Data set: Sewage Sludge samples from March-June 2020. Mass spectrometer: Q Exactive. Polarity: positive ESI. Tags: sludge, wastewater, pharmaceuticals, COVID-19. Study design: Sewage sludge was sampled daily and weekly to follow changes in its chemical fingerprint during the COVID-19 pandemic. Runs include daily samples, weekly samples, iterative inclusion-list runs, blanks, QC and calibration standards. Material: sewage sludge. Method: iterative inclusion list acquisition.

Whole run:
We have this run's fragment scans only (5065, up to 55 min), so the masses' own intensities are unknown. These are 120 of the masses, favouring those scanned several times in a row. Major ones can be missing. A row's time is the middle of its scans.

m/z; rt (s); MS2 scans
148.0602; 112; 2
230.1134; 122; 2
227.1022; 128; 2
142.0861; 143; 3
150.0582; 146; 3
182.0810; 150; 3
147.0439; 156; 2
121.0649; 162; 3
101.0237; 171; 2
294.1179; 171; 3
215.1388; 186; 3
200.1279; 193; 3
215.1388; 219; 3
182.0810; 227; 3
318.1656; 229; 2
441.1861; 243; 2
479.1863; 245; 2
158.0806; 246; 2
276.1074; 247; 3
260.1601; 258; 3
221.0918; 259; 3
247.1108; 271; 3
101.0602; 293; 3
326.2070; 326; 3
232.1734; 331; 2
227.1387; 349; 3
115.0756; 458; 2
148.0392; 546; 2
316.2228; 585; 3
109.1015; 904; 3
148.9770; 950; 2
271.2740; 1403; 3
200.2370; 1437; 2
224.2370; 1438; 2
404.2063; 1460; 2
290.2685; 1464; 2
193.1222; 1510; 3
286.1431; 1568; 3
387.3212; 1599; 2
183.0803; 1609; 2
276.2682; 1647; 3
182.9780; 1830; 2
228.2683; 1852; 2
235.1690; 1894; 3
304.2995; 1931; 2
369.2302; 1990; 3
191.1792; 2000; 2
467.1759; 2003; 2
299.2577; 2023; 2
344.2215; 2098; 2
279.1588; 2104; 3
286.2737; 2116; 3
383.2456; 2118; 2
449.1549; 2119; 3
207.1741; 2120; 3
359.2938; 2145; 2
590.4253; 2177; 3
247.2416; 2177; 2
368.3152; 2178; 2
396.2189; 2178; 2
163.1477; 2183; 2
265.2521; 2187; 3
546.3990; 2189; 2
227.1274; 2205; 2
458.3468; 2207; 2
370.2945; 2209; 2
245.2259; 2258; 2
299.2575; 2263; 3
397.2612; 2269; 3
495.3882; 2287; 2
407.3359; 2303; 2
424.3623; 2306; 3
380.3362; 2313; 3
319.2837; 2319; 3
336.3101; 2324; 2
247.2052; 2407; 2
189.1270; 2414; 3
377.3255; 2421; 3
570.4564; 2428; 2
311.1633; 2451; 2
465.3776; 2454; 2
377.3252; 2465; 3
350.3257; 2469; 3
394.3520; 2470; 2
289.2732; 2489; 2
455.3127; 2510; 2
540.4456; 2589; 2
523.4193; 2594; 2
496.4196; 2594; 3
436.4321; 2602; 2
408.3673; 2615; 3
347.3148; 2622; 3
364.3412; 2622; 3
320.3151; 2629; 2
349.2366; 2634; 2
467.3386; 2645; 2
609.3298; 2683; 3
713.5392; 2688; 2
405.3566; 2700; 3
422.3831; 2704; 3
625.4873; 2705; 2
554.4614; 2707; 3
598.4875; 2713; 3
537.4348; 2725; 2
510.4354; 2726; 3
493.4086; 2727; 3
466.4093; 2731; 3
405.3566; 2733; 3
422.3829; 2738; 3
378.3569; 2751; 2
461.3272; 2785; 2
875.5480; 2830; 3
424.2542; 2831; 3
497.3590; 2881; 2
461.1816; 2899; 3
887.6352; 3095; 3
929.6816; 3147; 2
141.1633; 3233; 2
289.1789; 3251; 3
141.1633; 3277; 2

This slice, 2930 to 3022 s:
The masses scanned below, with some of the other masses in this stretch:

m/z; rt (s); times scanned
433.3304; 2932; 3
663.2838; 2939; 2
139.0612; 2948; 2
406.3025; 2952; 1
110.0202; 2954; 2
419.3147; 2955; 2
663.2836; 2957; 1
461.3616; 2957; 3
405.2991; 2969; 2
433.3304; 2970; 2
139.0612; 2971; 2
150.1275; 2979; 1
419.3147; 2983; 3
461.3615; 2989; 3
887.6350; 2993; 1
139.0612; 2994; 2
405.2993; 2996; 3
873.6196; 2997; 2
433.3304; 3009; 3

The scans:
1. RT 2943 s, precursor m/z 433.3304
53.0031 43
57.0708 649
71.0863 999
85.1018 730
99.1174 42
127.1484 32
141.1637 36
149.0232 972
Likely formula C27H44O4 ([M+H]+, ion C27H45O4+). Likely class: Benzene and substituted derivatives.
Candidates for C27H44O4 [M+H]+, with the chance of each:
CC(C)CCCCCCCOC(=O)c1ccccc1C(=O)OCCCCCCC(C)C (0.14)
2-O-decyl 1-O-nonyl benzene-1,2-dicarboxylate, CCCCCCCCCCOC(=O)c1ccccc1C(=O)OCCCCCCCCC (0.09)
none of these (0.77)
Assigned peaks:
149.0232 C8H5O3+
99.1174 C7H15+
85.1018 C6H13+
71.0863 C5H11+
57.0708 C4H9+
53.0031 C3HO+

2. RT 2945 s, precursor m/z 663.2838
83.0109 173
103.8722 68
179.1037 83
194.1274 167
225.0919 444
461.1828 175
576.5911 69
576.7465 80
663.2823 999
No confident match or formula.

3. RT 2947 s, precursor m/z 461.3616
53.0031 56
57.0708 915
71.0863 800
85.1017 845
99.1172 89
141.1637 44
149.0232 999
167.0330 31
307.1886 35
[M+H]+ of C29H48O4; a weak lead is CC(C)CCCCCCCCOC(=O)c1ccccc1C(=O)OCCCCCCCC(C)C or something close to it. Likely class: Benzene and substituted derivatives.
Candidates for C29H48O4 [M+H]+, with the chance of each:
CC(C)CCCCCCCCOC(=O)c1ccccc1C(=O)OCCCCCCCC(C)C (0.16)
1-O-decyl 2-O-undecyl benzene-1,2-dicarboxylate, CCCCCCCCCCCOC(=O)c1ccccc1C(=O)OCCCCCCCCCC (0.08)
CC(C)CCCCCCCCCCOC(=O)c1ccccc1C(=O)OCCCCCC(C)C (0.05)
1-O-decyl 2-O-(9-methyldecyl) benzene-1,2-dicarboxylate, CCCCCCCCCCOC(=O)c1ccccc1C(=O)OCCCCCCCCC(C)C (0.04)
2-O-(8-methylnonyl) 1-O-undecyl benzene-1,2-dicarboxylate, CCCCCCCCCCCOC(=O)c1ccccc1C(=O)OCCCCCCCC(C)C (0.03)
none of these (0.64)
Assigned peaks:
149.0232 C8H5O3+
141.1637 C10H21+
99.1172 C7H15+
85.1017 C6H13+
71.0863 C5H11+
57.0708 C4H9+
53.0031 C3HO+

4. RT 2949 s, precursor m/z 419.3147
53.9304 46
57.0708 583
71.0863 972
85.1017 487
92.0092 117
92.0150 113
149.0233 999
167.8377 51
Fragments with one fitting formula: 149.0233 C8H5O3+, 85.1017 C6H13+.

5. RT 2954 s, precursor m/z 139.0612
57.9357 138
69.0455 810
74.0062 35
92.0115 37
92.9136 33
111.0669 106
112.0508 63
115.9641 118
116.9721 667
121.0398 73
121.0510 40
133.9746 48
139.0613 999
Precursor loses CO to 111.0669. Fragments with one fitting formula: 112.0508 C4H6N3O+, 111.0669 C4H7N4+.

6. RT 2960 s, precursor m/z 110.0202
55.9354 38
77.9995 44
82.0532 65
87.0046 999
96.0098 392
Reads as inorganic or metal-containing ion.

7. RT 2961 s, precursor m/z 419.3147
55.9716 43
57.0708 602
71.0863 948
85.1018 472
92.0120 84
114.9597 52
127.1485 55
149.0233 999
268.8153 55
Fragments with one fitting formula: 149.0233 C8H5O3+, 127.1485 C9H19+, 85.1018 C6H13+.

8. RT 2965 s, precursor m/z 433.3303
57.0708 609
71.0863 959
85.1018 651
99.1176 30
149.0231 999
Likely formula C27H44O4 ([M+H]+, ion C27H45O4+). Likely class: Benzene and substituted derivatives.
Candidates for C27H44O4 [M+H]+, with the chance of each:
CC(C)CCCCCCCOC(=O)c1ccccc1C(=O)OCCCCCCC(C)C (0.14)
2-O-decyl 1-O-nonyl benzene-1,2-dicarboxylate, CCCCCCCCCCOC(=O)c1ccccc1C(=O)OCCCCCCCCC (0.09)
none of these (0.77)
Assigned peaks:
149.0231 C8H5O3+
85.1018 C6H13+
71.0863 C5H11+
57.0708 C4H9+

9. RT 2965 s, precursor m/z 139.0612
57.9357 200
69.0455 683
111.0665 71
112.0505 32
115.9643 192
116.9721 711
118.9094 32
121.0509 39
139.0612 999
Precursor loses CO to 111.0665. Fragments with one fitting formula: 121.0509 C5H5N4+, 111.0665 C4H7N4+.

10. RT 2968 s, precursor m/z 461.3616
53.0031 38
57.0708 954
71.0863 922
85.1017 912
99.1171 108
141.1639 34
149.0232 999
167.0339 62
[M+H]+ of C29H48O4; a weak lead is CC(C)CCCCCCCCOC(=O)c1ccccc1C(=O)OCCCCCCCC(C)C or something close to it. Likely class: Benzene and substituted derivatives.
Candidates for C29H48O4 [M+H]+, with the chance of each:
CC(C)CCCCCCCCOC(=O)c1ccccc1C(=O)OCCCCCCCC(C)C (0.16)
1-O-decyl 2-O-undecyl benzene-1,2-dicarboxylate, CCCCCCCCCCCOC(=O)c1ccccc1C(=O)OCCCCCCCCCC (0.08)
CC(C)CCCCCCCCCCOC(=O)c1ccccc1C(=O)OCCCCCC(C)C (0.05)
1-O-decyl 2-O-(9-methyldecyl) benzene-1,2-dicarboxylate, CCCCCCCCCCOC(=O)c1ccccc1C(=O)OCCCCCCCCC(C)C (0.04)
2-O-(8-methylnonyl) 1-O-undecyl benzene-1,2-dicarboxylate, CCCCCCCCCCCOC(=O)c1ccccc1C(=O)OCCCCCCCC(C)C (0.03)
none of these (0.64)
Assigned peaks:
167.0339 C8H7O4+
149.0232 C8H5O3+
99.1171 C7H15+
85.1017 C6H13+
71.0863 C5H11+
57.0708 C4H9+

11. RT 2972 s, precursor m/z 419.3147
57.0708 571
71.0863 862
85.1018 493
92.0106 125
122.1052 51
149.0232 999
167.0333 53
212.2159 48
Fragments with one fitting formula: 149.0232 C8H5O3+, 85.1018 C6H13+.

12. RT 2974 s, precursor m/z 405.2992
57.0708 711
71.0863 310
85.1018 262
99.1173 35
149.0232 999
Likely formula C25H40O4 ([M+H]+, ion C25H41O4+). Likely class: Benzene and substituted derivatives.
Candidates for C25H40O4 [M+H]+, with the chance of each:
1-O-heptyl 2-O-(8-methylnonyl) benzene-1,2-dicarboxylate, CCCCCCCOC(=O)c1ccccc1C(=O)OCCCCCCCC(C)C (0.20)
CC(C)CCCCCCCOC(=O)c1ccccc1C(=O)OCCCCC(C)C (in silico) (0.10)
CC(C)CCCCCCOC(=O)c1ccccc1C(=O)OCCCCCC(C)C (0.05)
CCCCCCCCCCOC(=O)c1ccccc1C(=O)OC(C(C)C)C(C)C (0.04)
none of these (0.61)
Assigned peaks:
149.0232 C8H5O3+
85.1018 C6H13+
71.0863 C5H11+
57.0708 C4H9+

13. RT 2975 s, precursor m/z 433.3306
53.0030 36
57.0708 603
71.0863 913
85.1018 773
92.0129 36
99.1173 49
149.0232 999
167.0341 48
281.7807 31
Likely formula C27H44O4 ([M+H]+, ion C27H45O4+).
Candidates for C27H44O4 [M+H]+, with the chance of each:
CC(C)CCCCCCCOC(=O)c1ccccc1C(=O)OCCCCCCC(C)C (0.14)
2-O-decyl 1-O-nonyl benzene-1,2-dicarboxylate, CCCCCCCCCCOC(=O)c1ccccc1C(=O)OCCCCCCCCC (0.09)
none of these (0.77)
Assigned peaks:
167.0341 C8H7O4+
149.0232 C8H5O3+
99.1173 C7H15+
85.1018 C6H13+
71.0863 C5H11+
57.0708 C4H9+

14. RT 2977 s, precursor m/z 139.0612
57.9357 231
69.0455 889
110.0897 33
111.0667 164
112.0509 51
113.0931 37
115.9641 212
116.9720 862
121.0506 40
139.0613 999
Precursor loses CO to 111.0667. Fragments with one fitting formula: 112.0509 C4H6N3O+, 111.0667 C4H7N4+.

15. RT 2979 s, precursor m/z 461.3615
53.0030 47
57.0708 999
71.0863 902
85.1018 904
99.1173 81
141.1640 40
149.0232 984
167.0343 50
[M+H]+ of C29H48O4; a weak lead is CC(C)CCCCCCCCOC(=O)c1ccccc1C(=O)OCCCCCCCC(C)C or something close to it. Likely class: Benzene and substituted derivatives.
Candidates for C29H48O4 [M+H]+, with the chance of each:
CC(C)CCCCCCCCOC(=O)c1ccccc1C(=O)OCCCCCCCC(C)C (0.16)
1-O-decyl 2-O-undecyl benzene-1,2-dicarboxylate, CCCCCCCCCCCOC(=O)c1ccccc1C(=O)OCCCCCCCCCC (0.08)
CC(C)CCCCCCCCCCOC(=O)c1ccccc1C(=O)OCCCCCC(C)C (0.05)
1-O-decyl 2-O-(9-methyldecyl) benzene-1,2-dicarboxylate, CCCCCCCCCCOC(=O)c1ccccc1C(=O)OCCCCCCCCC(C)C (0.04)
2-O-(8-methylnonyl) 1-O-undecyl benzene-1,2-dicarboxylate, CCCCCCCCCCCOC(=O)c1ccccc1C(=O)OCCCCCCCC(C)C (0.03)
none of these (0.64)
Assigned peaks:
167.0343 C8H7O4+
149.0232 C8H5O3+
99.1173 C7H15+
85.1018 C6H13+
71.0863 C5H11+
57.0708 C4H9+
53.0030 C3HO+

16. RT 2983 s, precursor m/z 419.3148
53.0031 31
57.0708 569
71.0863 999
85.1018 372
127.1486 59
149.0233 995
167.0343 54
Fragments with one fitting formula: 149.0233 C8H5O3+, 127.1486 C9H19+, 85.1018 C6H13+.

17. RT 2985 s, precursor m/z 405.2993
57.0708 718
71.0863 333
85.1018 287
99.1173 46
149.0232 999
Likely formula C25H40O4 ([M+H]+, ion C25H41O4+).
Candidates for C25H40O4 [M+H]+, with the chance of each:
1-O-heptyl 2-O-(8-methylnonyl) benzene-1,2-dicarboxylate, CCCCCCCOC(=O)c1ccccc1C(=O)OCCCCCCCC(C)C (0.20)
CC(C)CCCCCCCOC(=O)c1ccccc1C(=O)OCCCCC(C)C (in silico) (0.10)
CC(C)CCCCCCOC(=O)c1ccccc1C(=O)OCCCCCC(C)C (0.05)
CCCCCCCCCCOC(=O)c1ccccc1C(=O)OC(C(C)C)C(C)C (0.04)
none of these (0.61)
Assigned peaks:
149.0232 C8H5O3+
99.1173 C7H15+
85.1018 C6H13+
71.0863 C5H11+
57.0708 C4H9+

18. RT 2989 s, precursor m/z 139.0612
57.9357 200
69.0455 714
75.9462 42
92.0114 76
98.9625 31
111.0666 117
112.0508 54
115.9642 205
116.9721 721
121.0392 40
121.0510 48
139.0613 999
Precursor loses CO to 111.0666. Fragments with one fitting formula: 121.0510 C5H5N4+, 112.0508 C4H6N3O+, 111.0666 C4H7N4+.

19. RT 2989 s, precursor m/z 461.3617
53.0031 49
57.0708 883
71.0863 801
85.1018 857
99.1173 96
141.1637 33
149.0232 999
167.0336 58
[M+H]+ of C29H48O4; a weak lead is CC(C)CCCCCCCCOC(=O)c1ccccc1C(=O)OCCCCCCCC(C)C or something close to it. Likely class: Benzene and substituted derivatives.
Candidates for C29H48O4 [M+H]+, with the chance of each:
CC(C)CCCCCCCCOC(=O)c1ccccc1C(=O)OCCCCCCCC(C)C (0.16)
1-O-decyl 2-O-undecyl benzene-1,2-dicarboxylate, CCCCCCCCCCCOC(=O)c1ccccc1C(=O)OCCCCCCCCCC (0.08)
CC(C)CCCCCCCCCCOC(=O)c1ccccc1C(=O)OCCCCCC(C)C (0.05)
1-O-decyl 2-O-(9-methyldecyl) benzene-1,2-dicarboxylate, CCCCCCCCCCOC(=O)c1ccccc1C(=O)OCCCCCCCCC(C)C (0.04)
2-O-(8-methylnonyl) 1-O-undecyl benzene-1,2-dicarboxylate, CCCCCCCCCCCOC(=O)c1ccccc1C(=O)OCCCCCCCC(C)C (0.03)
none of these (0.64)
Assigned peaks:
167.0336 C8H7O4+
149.0232 C8H5O3+
99.1173 C7H15+
85.1018 C6H13+
71.0863 C5H11+
57.0708 C4H9+
53.0031 C3HO+

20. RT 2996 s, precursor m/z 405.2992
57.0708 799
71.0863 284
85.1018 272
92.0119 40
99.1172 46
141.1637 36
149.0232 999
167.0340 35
Likely formula C25H40O4 ([M+H]+, ion C25H41O4+). Likely class: Benzene and substituted derivatives.
Candidates for C25H40O4 [M+H]+, with the chance of each:
1-O-heptyl 2-O-(8-methylnonyl) benzene-1,2-dicarboxylate, CCCCCCCOC(=O)c1ccccc1C(=O)OCCCCCCCC(C)C (0.20)
CC(C)CCCCCCCOC(=O)c1ccccc1C(=O)OCCCCC(C)C (in silico) (0.10)
CC(C)CCCCCCOC(=O)c1ccccc1C(=O)OCCCCCC(C)C (0.05)
CCCCCCCCCCOC(=O)c1ccccc1C(=O)OC(C(C)C)C(C)C (0.04)
none of these (0.61)
Assigned peaks:
149.0232 C8H5O3+
99.1172 C7H15+
85.1018 C6H13+
71.0863 C5H11+
57.0708 C4H9+

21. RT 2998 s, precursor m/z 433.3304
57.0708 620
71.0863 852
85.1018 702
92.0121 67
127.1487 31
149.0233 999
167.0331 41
Likely formula C27H44O4 ([M+H]+, ion C27H45O4+). Likely class: Benzene and substituted derivatives.
Candidates for C27H44O4 [M+H]+, with the chance of each:
CC(C)CCCCCCCOC(=O)c1ccccc1C(=O)OCCCCCCC(C)C (0.14)
2-O-decyl 1-O-nonyl benzene-1,2-dicarboxylate, CCCCCCCCCCOC(=O)c1ccccc1C(=O)OCCCCCCCCC (0.09)
none of these (0.77)
Assigned peaks:
149.0233 C8H5O3+
85.1018 C6H13+
71.0863 C5H11+
57.0708 C4H9+

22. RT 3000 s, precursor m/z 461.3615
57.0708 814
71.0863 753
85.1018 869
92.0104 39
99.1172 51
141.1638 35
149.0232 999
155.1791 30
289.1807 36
[M+H]+ of C29H48O4; a weak lead is CC(C)CCCCCCCCOC(=O)c1ccccc1C(=O)OCCCCCCCC(C)C or something close to it. Likely class: Benzene and substituted derivatives.
Candidates for C29H48O4 [M+H]+, with the chance of each:
CC(C)CCCCCCCCOC(=O)c1ccccc1C(=O)OCCCCCCCC(C)C (0.16)
1-O-decyl 2-O-undecyl benzene-1,2-dicarboxylate, CCCCCCCCCCCOC(=O)c1ccccc1C(=O)OCCCCCCCCCC (0.08)
CC(C)CCCCCCCCCCOC(=O)c1ccccc1C(=O)OCCCCCC(C)C (0.05)
1-O-decyl 2-O-(9-methyldecyl) benzene-1,2-dicarboxylate, CCCCCCCCCCOC(=O)c1ccccc1C(=O)OCCCCCCCCC(C)C (0.04)
2-O-(8-methylnonyl) 1-O-undecyl benzene-1,2-dicarboxylate, CCCCCCCCCCCOC(=O)c1ccccc1C(=O)OCCCCCCCC(C)C (0.03)
none of these (0.64)
Assigned peaks:
149.0232 C8H5O3+
99.1172 C7H15+
85.1018 C6H13+
71.0863 C5H11+
57.0708 C4H9+

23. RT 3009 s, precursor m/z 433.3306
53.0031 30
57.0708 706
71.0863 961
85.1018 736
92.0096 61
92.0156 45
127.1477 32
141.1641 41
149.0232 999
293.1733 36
Likely formula C27H44O4 ([M+H]+, ion C27H45O4+).
Candidates for C27H44O4 [M+H]+, with the chance of each:
CC(C)CCCCCCCOC(=O)c1ccccc1C(=O)OCCCCCCC(C)C (0.14)
2-O-decyl 1-O-nonyl benzene-1,2-dicarboxylate, CCCCCCCCCCOC(=O)c1ccccc1C(=O)OCCCCCCCCC (0.09)
none of these (0.77)
Assigned peaks:
149.0232 C8H5O3+
141.1641 C10H21+
85.1018 C6H13+
71.0863 C5H11+
57.0708 C4H9+

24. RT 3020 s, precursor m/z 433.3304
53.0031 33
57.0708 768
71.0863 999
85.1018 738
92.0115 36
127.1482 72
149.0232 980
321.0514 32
Likely formula C27H44O4 ([M+H]+, ion C27H45O4+). Likely class: Benzene and substituted derivatives.
Candidates for C27H44O4 [M+H]+, with the chance of each:
CC(C)CCCCCCCOC(=O)c1ccccc1C(=O)OCCCCCCC(C)C (0.14)
2-O-decyl 1-O-nonyl benzene-1,2-dicarboxylate, CCCCCCCCCCOC(=O)c1ccccc1C(=O)OCCCCCCCCC (0.09)
none of these (0.77)
Assigned peaks:
149.0232 C8H5O3+
127.1482 C9H19+
85.1018 C6H13+
71.0863 C5H11+
57.0708 C4H9+

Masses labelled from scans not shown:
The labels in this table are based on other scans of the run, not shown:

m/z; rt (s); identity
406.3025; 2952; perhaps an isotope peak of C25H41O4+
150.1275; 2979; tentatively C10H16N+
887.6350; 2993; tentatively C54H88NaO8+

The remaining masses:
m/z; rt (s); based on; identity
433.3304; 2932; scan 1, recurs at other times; probably C27H44O4 [M+H]+ (perhaps background, or a peak's tail)
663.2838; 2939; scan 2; unknown
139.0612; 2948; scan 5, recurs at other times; unknown (perhaps background, or a peak's tail)
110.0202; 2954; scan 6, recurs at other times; probably an inorganic or metal-containing ion (perhaps background, or a peak's tail)
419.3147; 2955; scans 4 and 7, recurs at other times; unknown (perhaps background, or a peak's tail)
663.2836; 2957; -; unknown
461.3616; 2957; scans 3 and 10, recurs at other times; tentatively CC(C)CCCCCCCCOC(=O)c1ccccc1C(=O)OCCCCCCCC(C)C or an isomer, C29H48O4 [M+H]+, usually a lab contaminant (perhaps background, or a peak's tail)
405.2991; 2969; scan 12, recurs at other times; probably C25H40O4 [M+H]+ (perhaps background, or a peak's tail)
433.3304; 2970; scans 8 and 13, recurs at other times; probably C27H44O4 [M+H]+ (perhaps background, or a peak's tail)
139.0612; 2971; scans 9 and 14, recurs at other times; unknown (perhaps background, or a peak's tail)
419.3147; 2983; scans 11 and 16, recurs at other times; unknown (perhaps background, or a peak's tail)
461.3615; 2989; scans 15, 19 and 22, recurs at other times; tentatively CC(C)CCCCCCCCOC(=O)c1ccccc1C(=O)OCCCCCCCC(C)C or an isomer, C29H48O4 [M+H]+, usually a lab contaminant (perhaps background, or a peak's tail)
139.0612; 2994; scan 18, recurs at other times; unknown (perhaps background, or a peak's tail)
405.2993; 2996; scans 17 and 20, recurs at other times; probably C25H40O4 [M+H]+ (perhaps background, or a peak's tail)
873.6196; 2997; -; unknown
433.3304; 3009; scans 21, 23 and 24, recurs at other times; probably C27H44O4 [M+H]+ (perhaps background, or a peak's tail)